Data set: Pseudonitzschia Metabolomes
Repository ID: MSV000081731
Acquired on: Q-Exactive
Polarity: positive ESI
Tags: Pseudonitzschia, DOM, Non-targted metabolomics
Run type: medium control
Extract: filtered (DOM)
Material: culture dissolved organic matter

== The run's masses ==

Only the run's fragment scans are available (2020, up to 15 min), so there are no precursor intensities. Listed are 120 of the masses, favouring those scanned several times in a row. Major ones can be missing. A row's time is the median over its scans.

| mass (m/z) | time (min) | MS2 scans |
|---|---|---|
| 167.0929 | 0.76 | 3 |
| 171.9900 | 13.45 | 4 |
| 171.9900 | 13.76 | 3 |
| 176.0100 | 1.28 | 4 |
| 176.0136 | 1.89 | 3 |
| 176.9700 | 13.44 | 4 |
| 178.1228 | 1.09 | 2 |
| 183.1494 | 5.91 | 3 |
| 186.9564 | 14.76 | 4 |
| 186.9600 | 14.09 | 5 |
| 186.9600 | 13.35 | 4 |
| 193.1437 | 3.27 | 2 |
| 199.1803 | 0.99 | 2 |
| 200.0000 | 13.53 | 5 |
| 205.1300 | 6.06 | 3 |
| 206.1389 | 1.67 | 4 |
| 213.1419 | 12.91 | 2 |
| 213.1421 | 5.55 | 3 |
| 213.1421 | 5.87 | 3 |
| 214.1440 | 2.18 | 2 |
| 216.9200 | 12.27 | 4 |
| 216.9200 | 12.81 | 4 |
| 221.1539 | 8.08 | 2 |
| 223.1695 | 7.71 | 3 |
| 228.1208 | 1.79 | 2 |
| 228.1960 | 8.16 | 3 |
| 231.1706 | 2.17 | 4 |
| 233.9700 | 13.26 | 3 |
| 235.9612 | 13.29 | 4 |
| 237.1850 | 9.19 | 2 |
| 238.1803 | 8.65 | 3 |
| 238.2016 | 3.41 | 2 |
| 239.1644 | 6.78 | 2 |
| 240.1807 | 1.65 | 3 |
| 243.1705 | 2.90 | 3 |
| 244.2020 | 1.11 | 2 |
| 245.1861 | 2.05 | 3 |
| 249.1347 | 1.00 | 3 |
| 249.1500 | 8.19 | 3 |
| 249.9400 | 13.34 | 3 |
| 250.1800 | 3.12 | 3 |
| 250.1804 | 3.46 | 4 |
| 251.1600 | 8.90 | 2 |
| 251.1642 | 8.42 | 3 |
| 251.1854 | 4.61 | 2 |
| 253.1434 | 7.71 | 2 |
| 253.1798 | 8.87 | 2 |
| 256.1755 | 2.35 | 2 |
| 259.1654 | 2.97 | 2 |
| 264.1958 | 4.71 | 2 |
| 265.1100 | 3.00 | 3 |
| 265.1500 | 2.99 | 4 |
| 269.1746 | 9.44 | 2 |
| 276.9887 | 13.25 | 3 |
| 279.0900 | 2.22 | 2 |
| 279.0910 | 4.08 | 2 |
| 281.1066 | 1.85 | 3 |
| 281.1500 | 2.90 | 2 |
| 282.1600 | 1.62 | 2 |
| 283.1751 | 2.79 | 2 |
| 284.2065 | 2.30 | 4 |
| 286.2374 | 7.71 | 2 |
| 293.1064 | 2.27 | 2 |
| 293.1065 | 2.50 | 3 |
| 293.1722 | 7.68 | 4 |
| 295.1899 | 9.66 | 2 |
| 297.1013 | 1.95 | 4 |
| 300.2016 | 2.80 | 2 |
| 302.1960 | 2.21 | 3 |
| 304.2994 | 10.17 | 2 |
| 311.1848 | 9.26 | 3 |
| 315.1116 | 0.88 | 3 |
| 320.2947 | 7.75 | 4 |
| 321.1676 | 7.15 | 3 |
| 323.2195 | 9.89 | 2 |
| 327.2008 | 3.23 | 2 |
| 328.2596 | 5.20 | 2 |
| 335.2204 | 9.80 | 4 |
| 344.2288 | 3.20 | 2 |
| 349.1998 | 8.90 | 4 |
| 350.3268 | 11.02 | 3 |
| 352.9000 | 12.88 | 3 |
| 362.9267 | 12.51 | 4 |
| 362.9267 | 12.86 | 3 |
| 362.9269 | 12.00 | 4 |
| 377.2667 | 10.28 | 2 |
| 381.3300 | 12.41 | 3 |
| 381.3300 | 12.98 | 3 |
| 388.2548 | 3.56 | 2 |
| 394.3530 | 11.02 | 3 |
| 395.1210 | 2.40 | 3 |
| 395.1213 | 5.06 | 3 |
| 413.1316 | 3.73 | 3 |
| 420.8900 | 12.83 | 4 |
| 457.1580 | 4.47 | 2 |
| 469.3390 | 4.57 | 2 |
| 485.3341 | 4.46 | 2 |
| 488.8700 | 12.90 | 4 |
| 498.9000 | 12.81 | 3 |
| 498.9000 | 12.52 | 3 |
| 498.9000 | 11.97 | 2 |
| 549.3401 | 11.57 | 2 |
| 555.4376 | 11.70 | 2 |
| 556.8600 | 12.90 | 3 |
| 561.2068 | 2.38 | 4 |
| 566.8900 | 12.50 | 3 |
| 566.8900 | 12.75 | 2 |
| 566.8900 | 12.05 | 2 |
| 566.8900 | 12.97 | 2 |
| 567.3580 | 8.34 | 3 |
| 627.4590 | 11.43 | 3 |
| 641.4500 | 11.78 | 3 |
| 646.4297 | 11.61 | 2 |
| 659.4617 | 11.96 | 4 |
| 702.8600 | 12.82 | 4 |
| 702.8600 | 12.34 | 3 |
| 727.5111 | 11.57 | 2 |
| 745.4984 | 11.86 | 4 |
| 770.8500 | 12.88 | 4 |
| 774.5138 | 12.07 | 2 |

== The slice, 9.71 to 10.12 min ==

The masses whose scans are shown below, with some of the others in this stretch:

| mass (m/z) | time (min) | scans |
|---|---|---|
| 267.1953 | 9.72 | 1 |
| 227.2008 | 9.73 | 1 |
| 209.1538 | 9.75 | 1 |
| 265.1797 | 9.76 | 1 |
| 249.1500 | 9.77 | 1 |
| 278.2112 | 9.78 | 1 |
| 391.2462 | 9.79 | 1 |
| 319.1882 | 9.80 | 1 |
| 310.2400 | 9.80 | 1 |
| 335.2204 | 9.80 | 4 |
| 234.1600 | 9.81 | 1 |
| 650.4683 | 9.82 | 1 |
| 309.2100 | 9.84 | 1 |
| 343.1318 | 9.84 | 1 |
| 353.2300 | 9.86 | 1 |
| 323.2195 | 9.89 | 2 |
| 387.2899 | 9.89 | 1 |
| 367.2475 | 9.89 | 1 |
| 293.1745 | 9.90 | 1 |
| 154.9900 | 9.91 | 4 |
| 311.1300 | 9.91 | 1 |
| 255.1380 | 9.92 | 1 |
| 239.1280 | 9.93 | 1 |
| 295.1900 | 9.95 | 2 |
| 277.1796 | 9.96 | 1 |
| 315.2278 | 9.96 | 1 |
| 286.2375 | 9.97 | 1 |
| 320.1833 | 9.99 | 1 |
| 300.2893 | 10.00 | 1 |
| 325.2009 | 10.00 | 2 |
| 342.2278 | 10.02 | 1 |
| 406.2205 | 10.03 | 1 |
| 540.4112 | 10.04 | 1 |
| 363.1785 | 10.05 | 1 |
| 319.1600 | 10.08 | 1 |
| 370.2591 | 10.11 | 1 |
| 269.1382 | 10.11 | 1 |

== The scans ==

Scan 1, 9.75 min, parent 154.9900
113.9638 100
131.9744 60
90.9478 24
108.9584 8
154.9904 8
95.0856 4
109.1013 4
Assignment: Probably not a sample metabolite as such: iron adduct ion, FeC4H7N2O+.

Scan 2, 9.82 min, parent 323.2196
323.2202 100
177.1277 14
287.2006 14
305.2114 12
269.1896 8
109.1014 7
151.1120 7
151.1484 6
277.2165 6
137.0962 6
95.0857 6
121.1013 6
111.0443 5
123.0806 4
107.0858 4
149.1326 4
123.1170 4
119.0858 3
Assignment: Small ions: 151.1484 C11H19+, 123.1170 C9H15+, 123.0806 C8H11O+, 121.1013 C9H13+, 119.0858 C9H11+, 111.0443 C6H7O2+, 109.1014 C8H13+, 107.0858 C8H11+, 95.0857 C7H11+.

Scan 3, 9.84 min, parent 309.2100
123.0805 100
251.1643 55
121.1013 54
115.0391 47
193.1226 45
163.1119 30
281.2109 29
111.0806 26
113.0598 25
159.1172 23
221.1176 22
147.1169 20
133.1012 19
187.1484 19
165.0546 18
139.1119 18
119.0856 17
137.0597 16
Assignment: Small ions: 159.1172 C12H15+, 147.1169 C11H15+, 133.1012 C10H13+, 121.1013 C9H13+, 119.0856 C9H11+.

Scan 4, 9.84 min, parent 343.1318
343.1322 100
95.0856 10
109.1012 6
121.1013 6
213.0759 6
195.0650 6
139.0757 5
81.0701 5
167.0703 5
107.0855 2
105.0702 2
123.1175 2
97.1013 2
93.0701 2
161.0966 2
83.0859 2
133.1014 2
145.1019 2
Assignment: Small ions: 145.1019 C11H13+, 139.0757 C8H11O2+, 133.1014 C10H13+, 123.1175 C9H15+, 121.1013 C9H13+, 109.1012 C8H13+, 107.0855 C8H11+, 105.0702 C8H9+, 97.1013 C7H13+, 95.0856 C7H11+, 93.0701 C7H9+, 83.0859 C6H11+, 81.0701 C6H9+. Ranked ion formulas (unconfirmed): C16H24O6P+, score 0.09.

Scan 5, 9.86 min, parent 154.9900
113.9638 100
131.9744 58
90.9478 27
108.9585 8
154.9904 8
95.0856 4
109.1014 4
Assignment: Probably not a sample metabolite as such: iron adduct ion, FeC4H7N2O+.

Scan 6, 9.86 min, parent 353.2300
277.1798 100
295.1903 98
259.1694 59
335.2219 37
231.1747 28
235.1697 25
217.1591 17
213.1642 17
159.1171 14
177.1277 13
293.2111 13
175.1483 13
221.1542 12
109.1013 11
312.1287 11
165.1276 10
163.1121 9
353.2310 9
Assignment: Ion formula probably C18H34NaO5+. This spectrum alone may not be enough to confirm it.

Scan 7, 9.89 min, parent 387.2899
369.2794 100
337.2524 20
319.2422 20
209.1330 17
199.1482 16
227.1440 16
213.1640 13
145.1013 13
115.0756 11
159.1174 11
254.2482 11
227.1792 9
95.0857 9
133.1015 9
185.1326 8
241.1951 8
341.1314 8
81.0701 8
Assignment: The ion is C25H39O3+.
Fragment ions: 369.2794 = C25H37O2+; 337.2524 = C24H33O+; 319.2422 = C24H31+; 241.1951 = C18H25+; 227.1792 = C17H23+; 227.1440 = C16H19O+; 213.1640 = C16H21+; 209.1330 = C16H17+; 199.1482 = C15H19+; 185.1326 = C14H17+; 159.1174 = C12H15+; 145.1013 = C11H13+; 133.1015 = C10H13+; 115.0756 = C6H11O2+; 95.0857 = C7H11+; 81.0701 = C6H9+

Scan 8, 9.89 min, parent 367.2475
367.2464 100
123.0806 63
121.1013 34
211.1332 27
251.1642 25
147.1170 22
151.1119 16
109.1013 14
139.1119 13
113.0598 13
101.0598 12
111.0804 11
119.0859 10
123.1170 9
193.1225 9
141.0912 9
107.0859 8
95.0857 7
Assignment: The ion is C21H35O5+.
Fragment ions: 367.2464 = C21H35O5+ (precursor); 251.1642 = C15H23O3+; 211.1332 = C12H19O3+; 193.1225 = C12H17O2+; 151.1119 = C10H15O+; 147.1170 = C11H15+; 141.0912 = C8H13O2+; 139.1119 = C9H15O+; 123.1170 = C9H15+; 123.0806 = C8H11O+; 121.1013 = C9H13+; 119.0859 = C9H11+; 113.0598 = C6H9O2+; 111.0804 = C7H11O+; 109.1013 = C8H13+; 107.0859 = C8H11+; 101.0598 = C5H9O2+; 95.0857 = C7H11+

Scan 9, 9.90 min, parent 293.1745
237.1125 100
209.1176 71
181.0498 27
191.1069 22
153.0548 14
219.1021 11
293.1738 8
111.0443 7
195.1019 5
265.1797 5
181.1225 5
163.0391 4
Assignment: The ion is C17H25O4+.
Fragment ions: 293.1738 = C17H25O4+ (precursor); 265.1797 = C16H25O3+; 237.1125 = C13H17O4+; 219.1021 = C13H15O3+; 209.1176 = C12H17O3+; 195.1019 = C11H15O3+; 191.1069 = C12H15O2+; 181.1225 = C11H17O2+; 181.0498 = C9H9O4+; 163.0391 = C9H7O3+; 153.0548 = C8H9O3+; 111.0443 = C6H7O2+

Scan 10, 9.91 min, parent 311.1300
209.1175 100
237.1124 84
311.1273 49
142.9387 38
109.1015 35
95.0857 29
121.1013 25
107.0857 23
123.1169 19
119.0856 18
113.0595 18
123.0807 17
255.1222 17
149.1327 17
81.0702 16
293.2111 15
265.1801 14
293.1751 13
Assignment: Small ions: 149.1327 C11H17+, 123.1169 C9H15+, 123.0807 C8H11O+, 121.1013 C9H13+, 119.0856 C9H11+, 113.0595 C6H9O2+, 109.1015 C8H13+, 107.0857 C8H11+, 95.0857 C7H11+, 81.0702 C6H9+.

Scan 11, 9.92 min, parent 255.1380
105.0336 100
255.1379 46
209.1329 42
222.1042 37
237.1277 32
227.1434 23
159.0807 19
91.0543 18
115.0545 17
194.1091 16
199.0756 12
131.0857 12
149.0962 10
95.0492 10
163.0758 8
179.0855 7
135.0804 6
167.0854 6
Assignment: The ion is C17H19O2+.
Fragment ions: 255.1379 = C17H19O2+ (precursor); 237.1277 = C17H17O+; 227.1434 = C16H19O+; 222.1042 = C16H14O+•; 209.1329 = C16H17+; 199.0756 = C13H11O2+; 194.1091 = C15H14+•; 179.0855 = C14H11+; 167.0854 = C13H11+; 163.0758 = C10H11O2+; 159.0807 = C11H11O+; 149.0962 = C10H13O+; 135.0804 = C9H11O+; 131.0857 = C10H11+; 115.0545 = C9H7+; 105.0336 = C7H5O+; 95.0492 = C6H7O+; 91.0543 = C7H7+

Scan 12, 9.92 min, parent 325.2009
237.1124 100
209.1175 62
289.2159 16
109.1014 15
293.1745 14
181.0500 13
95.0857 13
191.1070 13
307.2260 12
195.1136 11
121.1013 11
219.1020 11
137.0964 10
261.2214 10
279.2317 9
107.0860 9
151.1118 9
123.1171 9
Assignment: Ion formula probably C18H29O5+.
Fragment ions: 293.1745 = C17H25O4+; 237.1124 = C13H17O4+; 209.1175 = C12H17O3+; 191.1070 = C12H15O2+; 181.0500 = C9H9O4+; 151.1118 = C10H15O+; 137.0964 = C9H13O+; 123.1171 = C9H15+; 121.1013 = C9H13+; 109.1014 = C8H13+; 107.0860 = C8H11+; 95.0857 = C7H11+

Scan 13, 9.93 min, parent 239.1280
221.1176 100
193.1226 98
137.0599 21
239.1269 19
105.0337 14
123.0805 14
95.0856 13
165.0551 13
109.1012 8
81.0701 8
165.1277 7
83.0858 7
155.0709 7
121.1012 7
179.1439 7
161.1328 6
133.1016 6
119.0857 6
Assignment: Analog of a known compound (CC(C(=O)O)=C1CCC2(C)CCC(O)C(C)C2C1=O); mass difference -28.0313, -C2H4. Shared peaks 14, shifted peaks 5. Likely C13H18O4, observed as [M+H]+. The formula is firmer than the structure.
Fragment ions: 239.1269 = C13H19O4+ (precursor); 221.1176 = C13H17O3+; 193.1226 = C12H17O2+; 165.1277 = C11H17O+; 161.1328 = C12H17+; 133.1016 = C10H13+; 123.0805 = C8H11O+; 121.1012 = C9H13+; 119.0857 = C9H11+; 109.1012 = C8H13+; 95.0856 = C7H11+; 83.0858 = C6H11+; 81.0701 = C6H9+

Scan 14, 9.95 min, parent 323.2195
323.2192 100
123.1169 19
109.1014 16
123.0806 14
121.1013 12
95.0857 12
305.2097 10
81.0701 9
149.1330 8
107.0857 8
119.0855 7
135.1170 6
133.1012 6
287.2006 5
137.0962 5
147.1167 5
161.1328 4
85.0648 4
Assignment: Losses from the precursor: H2O to 305.2097. Small ions: 123.1169 C9H15+, 123.0806 C8H11O+, 121.1013 C9H13+, 119.0855 C9H11+, 109.1014 C8H13+, 107.0857 C8H11+, 95.0857 C7H11+, 85.0648 C5H9O+, 81.0701 C6H9+. Ranked ion formulas (unconfirmed): C17H32NaO4+, score 0.30.

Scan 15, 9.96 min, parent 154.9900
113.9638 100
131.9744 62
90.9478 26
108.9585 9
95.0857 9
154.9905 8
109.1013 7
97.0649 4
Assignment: Probably not a sample metabolite as such: iron adduct ion, FeC4H7N2O+.

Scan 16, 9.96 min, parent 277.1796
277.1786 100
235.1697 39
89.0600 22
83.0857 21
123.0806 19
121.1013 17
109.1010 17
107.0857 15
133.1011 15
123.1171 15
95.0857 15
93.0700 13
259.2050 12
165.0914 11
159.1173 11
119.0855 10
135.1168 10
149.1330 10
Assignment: The ion is C17H25O3+.
Fragment ions: 277.1786 = C17H25O3+ (precursor); 235.1697 = C15H23O2+; 165.0914 = C10H13O2+; 159.1173 = C12H15+; 149.1330 = C11H17+; 135.1168 = C10H15+; 133.1011 = C10H13+; 123.1171 = C9H15+; 123.0806 = C8H11O+; 121.1013 = C9H13+; 119.0855 = C9H11+; 109.1010 = C8H13+; 107.0857 = C8H11+; 95.0857 = C7H11+; 93.0700 = C7H9+; 83.0857 = C6H11+

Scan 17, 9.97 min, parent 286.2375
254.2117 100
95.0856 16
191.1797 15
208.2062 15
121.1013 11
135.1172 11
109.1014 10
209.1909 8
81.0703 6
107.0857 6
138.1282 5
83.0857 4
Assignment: The ion is C16H32NO3+.
Fragment ions: 254.2117 = C15H28NO2+; 209.1909 = C14H25O+; 208.2062 = C14H26N+; 191.1797 = C14H23+; 138.1282 = C9H16N+; 135.1172 = C10H15+; 121.1013 = C9H13+; 109.1014 = C8H13+; 107.0857 = C8H11+; 95.0856 = C7H11+; 83.0857 = C6H11+; 81.0703 = C6H9+

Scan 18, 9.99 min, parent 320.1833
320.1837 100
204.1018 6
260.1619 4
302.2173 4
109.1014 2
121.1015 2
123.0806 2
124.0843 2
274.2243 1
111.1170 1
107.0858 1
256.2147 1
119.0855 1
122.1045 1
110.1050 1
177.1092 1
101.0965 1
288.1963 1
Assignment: The ion is C16H27NNaO4+. A better scan would help confirm this.

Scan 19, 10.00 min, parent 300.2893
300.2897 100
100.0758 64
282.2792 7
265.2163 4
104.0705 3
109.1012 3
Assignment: Likely the lipid SPB 18:1;O2 (C18H37NO2, [M+H]+).
Fragment ions: 300.2897 = C18H38NO2+ (precursor); 282.2792 = C18H36NO+; 109.1012 = C8H13+; 104.0705 = C4H10NO2+; 100.0758 = C5H10NO+

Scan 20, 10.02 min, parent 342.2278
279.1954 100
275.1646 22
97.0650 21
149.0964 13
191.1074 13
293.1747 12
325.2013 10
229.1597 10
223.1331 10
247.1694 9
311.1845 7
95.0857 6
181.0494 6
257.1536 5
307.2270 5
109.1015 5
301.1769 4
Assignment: The ion is C18H32NO5+.
Fragment ions: 325.2013 = C18H29O5+; 293.1747 = C17H25O4+; 279.1954 = C17H27O3+; 275.1646 = C17H23O3+; 257.1536 = C17H21O2+; 247.1694 = C16H23O2+; 229.1597 = C16H21O+; 223.1331 = C13H19O3+; 181.0494 = C9H9O4+; 149.0964 = C10H13O+; 109.1015 = C8H13+; 97.0650 = C6H9O+; 95.0857 = C7H11+

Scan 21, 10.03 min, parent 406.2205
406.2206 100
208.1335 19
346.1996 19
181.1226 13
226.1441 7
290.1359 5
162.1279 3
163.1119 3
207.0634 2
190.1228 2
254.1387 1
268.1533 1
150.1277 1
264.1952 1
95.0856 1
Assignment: Ion formula probably C20H33NNaO6+.
Fragment ions: 406.2206 = C20H33NNaO6+ (precursor); 346.1996 = C18H29NNaO4+; 290.1359 = C14H21NNaO4+; 268.1533 = C12H23NNaO4+; 264.1952 = C16H26NO2+; 254.1387 = C13H20NO4+; 226.1441 = C12H20NO3+; 208.1335 = C12H18NO2+; 207.0634 = C9H12NaO4+; 190.1228 = C12H16NO+; 181.1226 = C11H17O2+; 163.1119 = C11H15O+; 162.1279 = C11H16N+; 150.1277 = C10H16N+; 95.0856 = C7H11+

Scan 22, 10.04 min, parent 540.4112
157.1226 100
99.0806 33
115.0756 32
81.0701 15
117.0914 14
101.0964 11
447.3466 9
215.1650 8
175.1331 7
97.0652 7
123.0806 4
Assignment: Likely formula C27H54O9 ([M+NH4]+, ion C27H58NO9+). Likely class: Organooxygen compounds.
Chance of each structure for C27H54O9 [M+NH4]+: 0.20 C=CCOCC(C)OCC(C)OCC(C)OCC(C)OCC(C)OCC(C)OCC(C)OCC(C)O (in silico); 0.80 not listed
Fragment ions: 215.1650 = C12H23O3+; 175.1331 = C9H19O3+; 157.1226 = C9H17O2+; 123.0806 = C8H11O+; 117.0914 = C6H13O2+; 115.0756 = C6H11O2+; 101.0964 = C6H13O+; 99.0806 = C6H11O+; 97.0652 = C6H9O+; 81.0701 = C6H9+

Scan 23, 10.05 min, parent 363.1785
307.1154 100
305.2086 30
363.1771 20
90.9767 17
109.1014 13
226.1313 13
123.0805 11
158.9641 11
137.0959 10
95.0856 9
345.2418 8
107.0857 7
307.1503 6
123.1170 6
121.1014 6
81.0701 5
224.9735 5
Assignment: Ion formula probably C18H28NaO6+.
Fragment ions: 363.1771 = C18H28NaO6+ (precursor); 307.1154 = C14H20NaO6+; 137.0959 = C9H13O+; 123.1170 = C9H15+; 123.0805 = C8H11O+; 121.1014 = C9H13+; 109.1014 = C8H13+; 107.0857 = C8H11+; 95.0856 = C7H11+; 81.0701 = C6H9+

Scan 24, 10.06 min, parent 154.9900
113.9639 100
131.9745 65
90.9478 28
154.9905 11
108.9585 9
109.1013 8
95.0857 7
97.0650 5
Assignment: Probably not a sample metabolite as such: iron adduct ion, FeC4H7N2O+.

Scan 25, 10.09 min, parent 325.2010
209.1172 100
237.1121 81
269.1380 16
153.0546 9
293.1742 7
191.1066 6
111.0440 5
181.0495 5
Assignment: Likely formula C18H28O5 ([M+H]+, ion C18H29O5+).
Fragment ions: 293.1742 = C17H25O4+; 269.1380 = C14H21O5+; 237.1121 = C13H17O4+; 209.1172 = C12H17O3+; 191.1066 = C12H15O2+; 181.0495 = C9H9O4+; 153.0546 = C8H9O3+; 111.0440 = C6H7O2+

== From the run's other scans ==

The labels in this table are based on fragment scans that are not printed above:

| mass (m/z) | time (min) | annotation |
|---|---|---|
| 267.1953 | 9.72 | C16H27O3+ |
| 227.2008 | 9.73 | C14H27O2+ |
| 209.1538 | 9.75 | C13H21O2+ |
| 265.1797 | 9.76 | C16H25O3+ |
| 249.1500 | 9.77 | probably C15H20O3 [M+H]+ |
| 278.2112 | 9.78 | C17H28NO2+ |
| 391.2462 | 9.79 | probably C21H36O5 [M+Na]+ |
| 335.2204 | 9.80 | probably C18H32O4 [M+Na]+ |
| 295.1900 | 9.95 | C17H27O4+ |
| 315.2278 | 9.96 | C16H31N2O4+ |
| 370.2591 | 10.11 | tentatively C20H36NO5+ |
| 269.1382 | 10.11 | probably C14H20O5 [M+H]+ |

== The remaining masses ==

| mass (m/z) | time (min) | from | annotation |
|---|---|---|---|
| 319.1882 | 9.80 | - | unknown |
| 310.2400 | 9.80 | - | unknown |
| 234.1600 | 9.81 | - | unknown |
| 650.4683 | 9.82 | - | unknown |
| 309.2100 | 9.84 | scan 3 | unknown |
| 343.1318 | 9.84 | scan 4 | unknown |
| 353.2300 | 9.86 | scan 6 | tentatively C18H34NaO5+ |
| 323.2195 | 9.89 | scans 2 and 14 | unknown |
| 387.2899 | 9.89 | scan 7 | C25H39O3+ |
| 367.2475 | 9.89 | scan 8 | C21H35O5+ |
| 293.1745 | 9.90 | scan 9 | C17H25O4+ |
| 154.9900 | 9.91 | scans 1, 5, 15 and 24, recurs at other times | probably an iron adduct ion (perhaps background, or a peak's tail) |
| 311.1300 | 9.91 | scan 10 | unknown |
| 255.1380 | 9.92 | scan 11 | C17H19O2+ |
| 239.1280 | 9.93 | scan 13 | probably C13H18O4 [M+H]+ |
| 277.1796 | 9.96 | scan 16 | C17H25O3+ |
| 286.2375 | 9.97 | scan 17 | C16H32NO3+ |
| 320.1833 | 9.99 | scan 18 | probably C16H27NNaO4+ |
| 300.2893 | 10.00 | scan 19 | likely SPB 18:1;O2, C18H37NO2 [M+H]+ |
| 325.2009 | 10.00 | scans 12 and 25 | probably C18H28O5 [M+H]+ |
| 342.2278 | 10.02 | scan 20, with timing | probably [M+NH4]+ of the molecule that gives 325.2009 (C18H28O5) |
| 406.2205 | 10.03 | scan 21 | tentatively C20H33NNaO6+ |
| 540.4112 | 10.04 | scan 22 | probably C27H54O9 [M+NH4]+ |
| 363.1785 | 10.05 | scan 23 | tentatively C18H28NaO6+ |
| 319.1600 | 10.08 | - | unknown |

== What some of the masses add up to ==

- At 10.00 min, 2 masses probably come from one molecule, C18H28O5: 325.2009 [M+H]+ and 342.2278 [M+NH4]+.